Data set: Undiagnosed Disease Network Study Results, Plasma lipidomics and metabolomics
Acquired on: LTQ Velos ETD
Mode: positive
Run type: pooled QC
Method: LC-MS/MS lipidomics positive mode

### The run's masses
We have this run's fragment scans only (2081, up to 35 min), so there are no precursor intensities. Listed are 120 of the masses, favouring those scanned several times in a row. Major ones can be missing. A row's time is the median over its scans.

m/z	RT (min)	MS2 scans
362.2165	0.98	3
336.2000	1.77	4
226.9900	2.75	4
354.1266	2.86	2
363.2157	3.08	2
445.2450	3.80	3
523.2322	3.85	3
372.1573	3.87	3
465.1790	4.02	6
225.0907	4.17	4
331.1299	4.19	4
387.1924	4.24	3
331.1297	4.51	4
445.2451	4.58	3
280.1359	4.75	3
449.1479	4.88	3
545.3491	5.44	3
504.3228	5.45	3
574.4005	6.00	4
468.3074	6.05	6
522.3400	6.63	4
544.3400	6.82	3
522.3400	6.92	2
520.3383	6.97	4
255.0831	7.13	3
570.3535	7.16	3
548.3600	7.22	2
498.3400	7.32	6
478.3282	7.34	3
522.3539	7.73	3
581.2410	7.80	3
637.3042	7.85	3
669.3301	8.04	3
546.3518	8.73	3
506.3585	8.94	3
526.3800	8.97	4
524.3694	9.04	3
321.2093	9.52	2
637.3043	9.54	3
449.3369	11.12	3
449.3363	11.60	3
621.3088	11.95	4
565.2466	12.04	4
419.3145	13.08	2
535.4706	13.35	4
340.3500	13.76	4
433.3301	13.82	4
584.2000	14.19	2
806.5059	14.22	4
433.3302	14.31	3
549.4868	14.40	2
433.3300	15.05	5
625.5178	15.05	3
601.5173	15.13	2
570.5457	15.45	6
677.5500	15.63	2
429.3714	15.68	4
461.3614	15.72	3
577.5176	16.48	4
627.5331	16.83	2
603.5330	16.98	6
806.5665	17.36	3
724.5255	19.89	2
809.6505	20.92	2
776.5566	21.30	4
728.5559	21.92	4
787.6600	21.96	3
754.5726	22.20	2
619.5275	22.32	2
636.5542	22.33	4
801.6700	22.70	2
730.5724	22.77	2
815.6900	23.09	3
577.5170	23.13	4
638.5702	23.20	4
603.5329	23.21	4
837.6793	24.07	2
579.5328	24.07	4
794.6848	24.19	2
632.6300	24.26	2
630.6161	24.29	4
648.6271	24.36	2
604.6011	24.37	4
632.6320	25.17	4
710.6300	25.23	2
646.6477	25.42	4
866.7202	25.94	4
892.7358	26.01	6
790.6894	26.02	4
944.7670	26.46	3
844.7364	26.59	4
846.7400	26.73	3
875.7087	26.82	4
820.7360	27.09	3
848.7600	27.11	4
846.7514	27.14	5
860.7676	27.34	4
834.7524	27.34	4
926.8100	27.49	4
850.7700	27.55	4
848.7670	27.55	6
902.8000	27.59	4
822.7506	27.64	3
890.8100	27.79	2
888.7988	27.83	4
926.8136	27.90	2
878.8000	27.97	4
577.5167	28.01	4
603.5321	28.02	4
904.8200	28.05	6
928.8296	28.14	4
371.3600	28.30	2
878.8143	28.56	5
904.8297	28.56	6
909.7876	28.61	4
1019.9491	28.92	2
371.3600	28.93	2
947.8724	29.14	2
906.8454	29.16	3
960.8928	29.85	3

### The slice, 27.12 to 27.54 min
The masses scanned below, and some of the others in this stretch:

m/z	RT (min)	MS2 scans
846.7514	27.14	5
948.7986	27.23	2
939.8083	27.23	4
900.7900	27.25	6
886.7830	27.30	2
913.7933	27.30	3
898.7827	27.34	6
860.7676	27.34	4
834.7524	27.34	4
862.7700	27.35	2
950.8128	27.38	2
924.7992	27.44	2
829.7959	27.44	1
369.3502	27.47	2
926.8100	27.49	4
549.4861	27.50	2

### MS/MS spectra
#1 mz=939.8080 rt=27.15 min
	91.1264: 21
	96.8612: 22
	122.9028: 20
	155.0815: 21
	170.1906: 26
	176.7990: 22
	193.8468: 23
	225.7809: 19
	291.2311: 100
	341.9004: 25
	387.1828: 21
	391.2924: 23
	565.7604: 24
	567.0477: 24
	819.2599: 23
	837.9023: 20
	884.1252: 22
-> Ion formula C59H107N2O6+; adduct and structure open. This ion alone may not settle the call.

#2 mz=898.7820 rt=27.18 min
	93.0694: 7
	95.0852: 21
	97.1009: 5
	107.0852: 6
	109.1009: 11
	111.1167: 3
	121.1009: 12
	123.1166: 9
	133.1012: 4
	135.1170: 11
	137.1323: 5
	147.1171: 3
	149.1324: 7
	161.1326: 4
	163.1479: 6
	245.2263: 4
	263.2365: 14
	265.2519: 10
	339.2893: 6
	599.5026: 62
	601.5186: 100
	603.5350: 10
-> triacylglycerol; TG 54:5; C57H100O6; [M+NH4]+. Only the total of carbons and double bonds is known.
Annotated peaks:
93.0694 = C7H9+
95.0852 = C7H11+
97.1009 = C7H13+
107.0852 = C8H11+
109.1009 = C8H13+
121.1009 = C9H13+
123.1166 = C9H15+
135.1170 = C10H15+
137.1323 = C10H17+
149.1324 = C11H17+
163.1479 = C12H19+
263.2365 = C18H31O+
265.2519 = C18H33O+
339.2893 = C21H39O3+
599.5026 = C39H67O4+
601.5186 = C39H69O4+
603.5350 = C39H71O4+

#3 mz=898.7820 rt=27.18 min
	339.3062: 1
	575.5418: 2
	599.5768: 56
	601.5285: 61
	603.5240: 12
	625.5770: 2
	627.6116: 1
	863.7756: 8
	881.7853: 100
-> Ion formula probably C57H104NO6+.
Annotated peaks:
599.5768 = C41H75O2+
881.7853 = C57H103NO5+•

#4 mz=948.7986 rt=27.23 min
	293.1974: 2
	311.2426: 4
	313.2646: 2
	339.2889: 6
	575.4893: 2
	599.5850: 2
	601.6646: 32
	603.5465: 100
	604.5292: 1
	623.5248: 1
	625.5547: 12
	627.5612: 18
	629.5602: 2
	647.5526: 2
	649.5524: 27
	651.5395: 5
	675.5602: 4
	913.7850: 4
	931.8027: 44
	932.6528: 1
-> Ion formula C61H106NO6+; adduct and structure open. This scan alone may not settle the call.

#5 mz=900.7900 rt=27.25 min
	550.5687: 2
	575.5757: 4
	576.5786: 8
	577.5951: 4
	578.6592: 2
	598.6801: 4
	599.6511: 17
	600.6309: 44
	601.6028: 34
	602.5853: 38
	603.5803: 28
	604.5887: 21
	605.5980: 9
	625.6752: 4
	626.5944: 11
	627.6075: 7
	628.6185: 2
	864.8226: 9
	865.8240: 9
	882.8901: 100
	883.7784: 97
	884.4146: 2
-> Ion formula probably C57H104NO6+. The selected precursor is its M+2 isotope peak.

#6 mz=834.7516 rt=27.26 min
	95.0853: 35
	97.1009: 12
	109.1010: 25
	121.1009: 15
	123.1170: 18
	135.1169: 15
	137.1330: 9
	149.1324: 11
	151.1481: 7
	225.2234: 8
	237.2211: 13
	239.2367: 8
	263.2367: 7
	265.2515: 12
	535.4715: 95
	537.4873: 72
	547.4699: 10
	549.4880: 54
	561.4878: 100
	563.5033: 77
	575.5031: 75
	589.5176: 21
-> triacylglycerol; TG 49:2; C52H96O6; [M+NH4]+.
Annotated peaks:
95.0853 = C7H11+
97.1009 = C7H13+
109.1010 = C8H13+
121.1009 = C9H13+
123.1170 = C9H15+
135.1169 = C10H15+
137.1330 = C10H17+
149.1324 = C11H17+
151.1481 = C11H19+
237.2211 = C16H29O+
239.2367 = C16H31O+
263.2367 = C18H31O+
265.2515 = C18H33O+
535.4715 = C34H63O4+
537.4873 = C34H65O4+
547.4699 = C35H63O4+
549.4880 = C35H65O4+
561.4878 = C36H65O4+
563.5033 = C36H67O4+
575.5031 = C37H67O4+
589.5176 = C38H69O4+

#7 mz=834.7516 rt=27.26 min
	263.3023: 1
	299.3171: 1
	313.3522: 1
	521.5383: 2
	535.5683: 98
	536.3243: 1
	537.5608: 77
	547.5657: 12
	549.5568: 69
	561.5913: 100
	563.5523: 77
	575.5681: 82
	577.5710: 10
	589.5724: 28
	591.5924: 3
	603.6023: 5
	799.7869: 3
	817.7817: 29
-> Ion formula probably C52H100NO6+. This scan alone may not settle the call.

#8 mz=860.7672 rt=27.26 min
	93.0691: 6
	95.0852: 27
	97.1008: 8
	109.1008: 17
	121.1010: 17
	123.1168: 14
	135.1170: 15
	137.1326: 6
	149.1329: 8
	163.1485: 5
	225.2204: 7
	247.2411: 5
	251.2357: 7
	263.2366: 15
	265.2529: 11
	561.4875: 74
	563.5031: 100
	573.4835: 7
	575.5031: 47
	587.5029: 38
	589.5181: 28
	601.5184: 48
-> Level 3: TG 51:3 | C54H98O6 | [M+NH4]+.
Annotated peaks:
93.0691 = C7H9+
95.0852 = C7H11+
97.1008 = C7H13+
109.1008 = C8H13+
121.1010 = C9H13+
123.1168 = C9H15+
135.1170 = C10H15+
137.1326 = C10H17+
149.1329 = C11H17+
163.1485 = C12H19+
225.2204 = C15H29O+
247.2411 = C18H31+
263.2366 = C18H31O+
265.2529 = C18H33O+
561.4875 = C36H65O4+
563.5031 = C36H67O4+
575.5031 = C37H67O4+
587.5029 = C38H67O4+
589.5181 = C38H69O4+
601.5184 = C39H69O4+

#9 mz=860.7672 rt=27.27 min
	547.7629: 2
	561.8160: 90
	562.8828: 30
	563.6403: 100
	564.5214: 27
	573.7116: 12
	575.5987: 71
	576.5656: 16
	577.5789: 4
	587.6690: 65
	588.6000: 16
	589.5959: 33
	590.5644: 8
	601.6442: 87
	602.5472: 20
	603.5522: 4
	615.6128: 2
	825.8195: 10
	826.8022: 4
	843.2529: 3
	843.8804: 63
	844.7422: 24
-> Ion formula probably C54H102NO6+.

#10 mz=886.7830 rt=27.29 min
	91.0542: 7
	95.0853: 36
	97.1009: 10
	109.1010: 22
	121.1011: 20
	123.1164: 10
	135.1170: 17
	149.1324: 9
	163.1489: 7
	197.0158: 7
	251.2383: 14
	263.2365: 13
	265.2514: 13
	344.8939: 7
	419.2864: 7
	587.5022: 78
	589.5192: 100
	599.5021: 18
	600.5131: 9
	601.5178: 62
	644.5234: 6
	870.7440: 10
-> Lipid: TG 53:4 (C56H100O6, [M+NH4]+). Sum composition; the individual chains are not resolved.
Annotated peaks:
91.0542 = C7H7+
95.0853 = C7H11+
97.1009 = C7H13+
109.1010 = C8H13+
121.1011 = C9H13+
123.1164 = C9H15+
135.1170 = C10H15+
149.1324 = C11H17+
163.1489 = C12H19+
263.2365 = C18H31O+
587.5022 = C38H67O4+
589.5192 = C38H69O4+
599.5021 = C39H67O4+
601.5178 = C39H69O4+
644.5234 = C40H70NO5+

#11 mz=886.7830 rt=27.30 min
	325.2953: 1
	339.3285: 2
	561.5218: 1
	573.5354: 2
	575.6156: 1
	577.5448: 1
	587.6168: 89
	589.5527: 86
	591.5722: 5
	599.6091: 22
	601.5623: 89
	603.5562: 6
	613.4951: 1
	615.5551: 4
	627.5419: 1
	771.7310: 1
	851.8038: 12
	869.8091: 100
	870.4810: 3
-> Ion formula C56H104NO6+; adduct and structure open. This scan alone may not settle the call.

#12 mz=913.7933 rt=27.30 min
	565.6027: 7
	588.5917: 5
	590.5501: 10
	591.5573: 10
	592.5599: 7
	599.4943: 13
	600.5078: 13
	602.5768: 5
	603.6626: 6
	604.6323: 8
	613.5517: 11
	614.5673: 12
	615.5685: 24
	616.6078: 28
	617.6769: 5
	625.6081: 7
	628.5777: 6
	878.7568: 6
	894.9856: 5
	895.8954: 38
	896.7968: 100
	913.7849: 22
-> Ion formula C57H105N2O6+; adduct and structure open. This ion alone may not settle the call.

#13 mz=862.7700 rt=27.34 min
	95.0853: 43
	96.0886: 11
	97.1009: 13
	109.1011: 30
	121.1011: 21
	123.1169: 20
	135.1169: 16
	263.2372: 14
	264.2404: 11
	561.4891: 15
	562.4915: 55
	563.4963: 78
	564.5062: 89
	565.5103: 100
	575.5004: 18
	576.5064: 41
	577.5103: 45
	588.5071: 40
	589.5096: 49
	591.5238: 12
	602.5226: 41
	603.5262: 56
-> Fragments with one fitting formula: 135.1169 C10H15+, 123.1169 C9H15+, 121.1011 C9H13+, 109.1011 C8H13+, 97.1009 C7H13+, 95.0853 C7H11+. No confident formula. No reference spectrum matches.

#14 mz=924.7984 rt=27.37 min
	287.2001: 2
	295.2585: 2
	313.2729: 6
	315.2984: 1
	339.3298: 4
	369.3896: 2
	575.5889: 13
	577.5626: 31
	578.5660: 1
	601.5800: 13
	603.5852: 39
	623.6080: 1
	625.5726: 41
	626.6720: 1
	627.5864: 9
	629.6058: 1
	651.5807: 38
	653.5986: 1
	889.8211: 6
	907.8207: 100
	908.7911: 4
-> Ion formula probably C59H106NO6+. This scan alone may not settle the call.

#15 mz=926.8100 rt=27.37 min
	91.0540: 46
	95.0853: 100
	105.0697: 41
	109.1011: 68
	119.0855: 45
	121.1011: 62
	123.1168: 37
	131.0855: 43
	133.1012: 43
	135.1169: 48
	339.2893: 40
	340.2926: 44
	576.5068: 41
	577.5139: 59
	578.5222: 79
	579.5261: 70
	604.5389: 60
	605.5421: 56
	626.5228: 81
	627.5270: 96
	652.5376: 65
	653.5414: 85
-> [M+NH4]+ of C59H104O6. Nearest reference: TG 56:5; the fit is partial. Belongs to triacylglycerol.
Annotated peaks:
91.0540 = C7H7+
95.0853 = C7H11+
105.0697 = C8H9+
109.1011 = C8H13+
119.0855 = C9H11+
121.1011 = C9H13+
123.1168 = C9H15+
131.0855 = C10H11+
133.1012 = C10H13+
135.1169 = C10H15+
339.2893 = C21H39O3+

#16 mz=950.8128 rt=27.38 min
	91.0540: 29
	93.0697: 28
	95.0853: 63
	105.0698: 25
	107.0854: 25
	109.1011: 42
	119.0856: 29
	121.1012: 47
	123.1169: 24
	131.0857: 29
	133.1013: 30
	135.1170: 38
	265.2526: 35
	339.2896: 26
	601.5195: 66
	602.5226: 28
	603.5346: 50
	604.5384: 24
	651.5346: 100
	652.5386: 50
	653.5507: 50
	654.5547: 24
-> [M+NH4]+ of TG 58:7, C61H104O6 (rule-based lipid annotation). Only the total of carbons and double bonds is known.
Annotated peaks:
91.0540 = C7H7+
93.0697 = C7H9+
95.0853 = C7H11+
105.0698 = C8H9+
107.0854 = C8H11+
109.1011 = C8H13+
119.0856 = C9H11+
121.1012 = C9H13+
123.1169 = C9H15+
131.0857 = C10H11+
133.1013 = C10H13+
135.1170 = C10H15+
265.2526 = C18H33O+
339.2896 = C21H39O3+
601.5195 = C39H69O4+
603.5346 = C39H71O4+
651.5346 = C43H71O4+
653.5507 = C43H73O4+

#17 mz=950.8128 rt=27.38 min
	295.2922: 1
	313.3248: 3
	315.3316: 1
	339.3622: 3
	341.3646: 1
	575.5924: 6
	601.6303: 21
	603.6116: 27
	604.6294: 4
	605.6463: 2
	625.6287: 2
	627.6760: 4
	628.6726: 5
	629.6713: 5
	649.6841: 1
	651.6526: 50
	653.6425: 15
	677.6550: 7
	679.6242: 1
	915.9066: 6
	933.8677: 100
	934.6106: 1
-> Ion formula probably C61H108NO6+.

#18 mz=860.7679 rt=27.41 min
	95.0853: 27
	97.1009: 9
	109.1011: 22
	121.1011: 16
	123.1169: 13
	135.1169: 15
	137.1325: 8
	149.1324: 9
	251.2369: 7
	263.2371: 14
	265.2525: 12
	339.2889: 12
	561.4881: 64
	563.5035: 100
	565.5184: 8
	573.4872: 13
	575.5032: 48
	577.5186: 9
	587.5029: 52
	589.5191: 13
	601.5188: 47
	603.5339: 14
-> triacylglycerol; TG 51:3; C54H98O6; [M+NH4]+. Sum composition; the individual chains are not resolved.
Annotated peaks:
95.0853 = C7H11+
97.1009 = C7H13+
109.1011 = C8H13+
121.1011 = C9H13+
123.1169 = C9H15+
135.1169 = C10H15+
137.1325 = C10H17+
149.1324 = C11H17+
251.2369 = C17H31O+
263.2371 = C18H31O+
265.2525 = C18H33O+
339.2889 = C21H39O3+
561.4881 = C36H65O4+
563.5035 = C36H67O4+
565.5184 = C36H69O4+
573.4872 = C37H65O4+
575.5032 = C37H67O4+
577.5186 = C37H69O4+
587.5029 = C38H67O4+
589.5191 = C38H69O4+
601.5188 = C39H69O4+
603.5339 = C39H71O4+

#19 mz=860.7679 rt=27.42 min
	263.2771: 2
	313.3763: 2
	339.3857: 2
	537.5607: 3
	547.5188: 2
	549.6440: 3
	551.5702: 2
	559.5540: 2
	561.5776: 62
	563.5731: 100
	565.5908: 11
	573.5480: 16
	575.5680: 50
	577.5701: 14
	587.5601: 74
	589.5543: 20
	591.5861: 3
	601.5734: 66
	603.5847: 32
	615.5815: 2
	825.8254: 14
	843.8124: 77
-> Ion formula probably C54H102NO6+.

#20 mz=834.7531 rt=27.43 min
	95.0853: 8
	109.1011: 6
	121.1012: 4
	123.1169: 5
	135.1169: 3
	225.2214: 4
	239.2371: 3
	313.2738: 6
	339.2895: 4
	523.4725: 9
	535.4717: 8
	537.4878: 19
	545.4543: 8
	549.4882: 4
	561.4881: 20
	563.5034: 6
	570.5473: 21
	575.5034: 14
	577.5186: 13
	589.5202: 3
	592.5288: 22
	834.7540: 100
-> Ion formula C52H100NO6+; adduct and structure open. Likely class: Glycerolipids.
Annotated peaks:
95.0853 = C7H11+
109.1011 = C8H13+
121.1012 = C9H13+
123.1169 = C9H15+
135.1169 = C10H15+
225.2214 = C15H29O+
239.2371 = C16H31O+
313.2738 = C19H37O3+
339.2895 = C21H39O3+
523.4725 = C33H63O4+
535.4717 = C34H63O4+
537.4878 = C34H65O4+
549.4882 = C35H65O4+
561.4881 = C36H65O4+
563.5034 = C36H67O4+
570.5473 = C35H72NO4+
575.5034 = C37H67O4+
577.5186 = C37H69O4+
589.5202 = C38H69O4+
592.5288 = C37H70NO4+
834.7540 = C52H100NO6+ precursor

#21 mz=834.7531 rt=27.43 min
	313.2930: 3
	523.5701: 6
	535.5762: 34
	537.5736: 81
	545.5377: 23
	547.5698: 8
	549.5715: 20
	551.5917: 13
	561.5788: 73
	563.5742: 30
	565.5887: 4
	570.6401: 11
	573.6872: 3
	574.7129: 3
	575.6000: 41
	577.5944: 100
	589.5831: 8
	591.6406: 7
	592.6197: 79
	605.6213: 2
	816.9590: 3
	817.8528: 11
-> Ion formula probably C52H100NO6+. This scan alone may not settle the call.

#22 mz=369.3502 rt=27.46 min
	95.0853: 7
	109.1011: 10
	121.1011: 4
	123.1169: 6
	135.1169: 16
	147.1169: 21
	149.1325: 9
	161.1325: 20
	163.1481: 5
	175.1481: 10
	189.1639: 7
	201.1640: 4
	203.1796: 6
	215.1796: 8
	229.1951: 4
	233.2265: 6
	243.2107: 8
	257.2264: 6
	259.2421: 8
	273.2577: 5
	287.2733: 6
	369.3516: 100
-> Ion formula C27H45+; adduct and structure open. Likely class: Steroids and steroid derivatives.
Annotated peaks:
95.0853 = C7H11+
109.1011 = C8H13+
121.1011 = C9H13+
123.1169 = C9H15+
135.1169 = C10H15+
147.1169 = C11H15+
149.1325 = C11H17+
161.1325 = C12H17+
163.1481 = C12H19+
175.1481 = C13H19+
189.1639 = C14H21+
201.1640 = C15H21+
203.1796 = C15H23+
215.1796 = C16H23+
229.1951 = C17H25+
233.2265 = C17H29+
243.2107 = C18H27+
257.2264 = C19H29+
259.2421 = C19H31+
273.2577 = C20H33+ (loss of C7H12)
287.2733 = C21H35+ (loss of C6H10)
369.3516 = C27H45+ precursor

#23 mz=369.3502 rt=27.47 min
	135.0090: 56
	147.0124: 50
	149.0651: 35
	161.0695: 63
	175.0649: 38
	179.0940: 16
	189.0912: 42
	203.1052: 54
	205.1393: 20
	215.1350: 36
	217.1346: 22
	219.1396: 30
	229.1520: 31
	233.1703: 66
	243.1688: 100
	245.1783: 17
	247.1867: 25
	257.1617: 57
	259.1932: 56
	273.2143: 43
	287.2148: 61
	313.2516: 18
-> Ion formula C27H45+; adduct and structure open. This scan alone may not settle the call. Much of the strong signal is not assigned to this ion.

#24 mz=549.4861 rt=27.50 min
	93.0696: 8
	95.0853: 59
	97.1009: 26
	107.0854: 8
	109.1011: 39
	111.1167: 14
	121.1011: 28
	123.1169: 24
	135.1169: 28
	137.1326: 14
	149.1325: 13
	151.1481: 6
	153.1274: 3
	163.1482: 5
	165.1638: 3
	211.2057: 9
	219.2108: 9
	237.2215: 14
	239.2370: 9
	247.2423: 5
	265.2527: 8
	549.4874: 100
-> Ion formula C35H65O4+; adduct and structure open. Likely class: Glycerolipids.
Annotated peaks:
93.0696 = C7H9+
95.0853 = C7H11+
97.1009 = C7H13+
107.0854 = C8H11+
109.1011 = C8H13+
111.1167 = C8H15+
121.1011 = C9H13+
123.1169 = C9H15+
135.1169 = C10H15+
137.1326 = C10H17+
149.1325 = C11H17+
151.1481 = C11H19+
153.1274 = C10H17O+
163.1482 = C12H19+
165.1638 = C12H21+
211.2057 = C14H27O+
219.2108 = C16H27+
237.2215 = C16H29O+
239.2370 = C16H31O+
247.2423 = C18H31+
265.2527 = C18H33O+
549.4874 = C35H65O4+ precursor

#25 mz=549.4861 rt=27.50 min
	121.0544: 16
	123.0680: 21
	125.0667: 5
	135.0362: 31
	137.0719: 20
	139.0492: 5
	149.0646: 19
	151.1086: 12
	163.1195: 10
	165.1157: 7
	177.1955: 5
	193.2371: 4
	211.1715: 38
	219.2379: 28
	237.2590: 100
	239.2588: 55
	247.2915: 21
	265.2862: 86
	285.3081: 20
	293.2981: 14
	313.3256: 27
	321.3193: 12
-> Ion formula C35H65O4+; adduct and structure open. This scan alone may not settle the call. Much of the strong signal is not assigned to this ion.

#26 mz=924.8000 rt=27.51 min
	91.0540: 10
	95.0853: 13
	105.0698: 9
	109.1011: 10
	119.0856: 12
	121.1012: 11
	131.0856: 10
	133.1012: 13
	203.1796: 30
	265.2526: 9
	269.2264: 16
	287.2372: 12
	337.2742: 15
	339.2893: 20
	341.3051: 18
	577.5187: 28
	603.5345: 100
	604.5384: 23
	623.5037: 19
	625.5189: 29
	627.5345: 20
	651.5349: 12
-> [M+NH4]+ of TG 56:6, C59H102O6 (rule-based lipid annotation). Sum composition; the individual chains are not resolved.
Annotated peaks:
91.0540 = C7H7+
95.0853 = C7H11+
105.0698 = C8H9+
109.1011 = C8H13+
119.0856 = C9H11+
121.1012 = C9H13+
131.0856 = C10H11+
133.1012 = C10H13+
203.1796 = C15H23+
265.2526 = C18H33O+
269.2264 = C20H29+
287.2372 = C20H31O+
337.2742 = C21H37O3+
339.2893 = C21H39O3+
341.3051 = C21H41O3+
577.5187 = C37H69O4+
603.5345 = C39H71O4+
623.5037 = C41H67O4+
625.5189 = C41H69O4+
627.5345 = C41H71O4+
651.5349 = C43H71O4+

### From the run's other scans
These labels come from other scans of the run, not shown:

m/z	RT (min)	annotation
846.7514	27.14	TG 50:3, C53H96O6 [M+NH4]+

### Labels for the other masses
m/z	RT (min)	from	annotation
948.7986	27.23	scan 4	probably C61H106NO6+
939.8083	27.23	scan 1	probably C59H107N2O6+
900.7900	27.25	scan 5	perhaps an isotope peak of C57H104NO6+
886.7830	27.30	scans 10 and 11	TG 53:4, C56H100O6 [M+NH4]+
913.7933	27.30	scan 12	probably C57H105N2O6+
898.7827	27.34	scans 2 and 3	TG 54:5, C57H100O6 [M+NH4]+
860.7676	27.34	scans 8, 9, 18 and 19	TG 51:3, C54H98O6 [M+NH4]+
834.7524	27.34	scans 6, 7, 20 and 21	TG 49:2, C52H96O6 [M+NH4]+
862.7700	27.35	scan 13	unlabelled
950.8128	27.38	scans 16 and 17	TG 58:7, C61H104O6 [M+NH4]+
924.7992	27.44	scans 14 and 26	TG 56:6, C59H102O6 [M+NH4]+
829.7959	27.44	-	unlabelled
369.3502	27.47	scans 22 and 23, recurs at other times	C27H45+ (perhaps background, or a peak's tail)
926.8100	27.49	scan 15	tentatively TG 56:5 or an isomer, C59H104O6 [M+NH4]+
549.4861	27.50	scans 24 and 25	C35H65O4+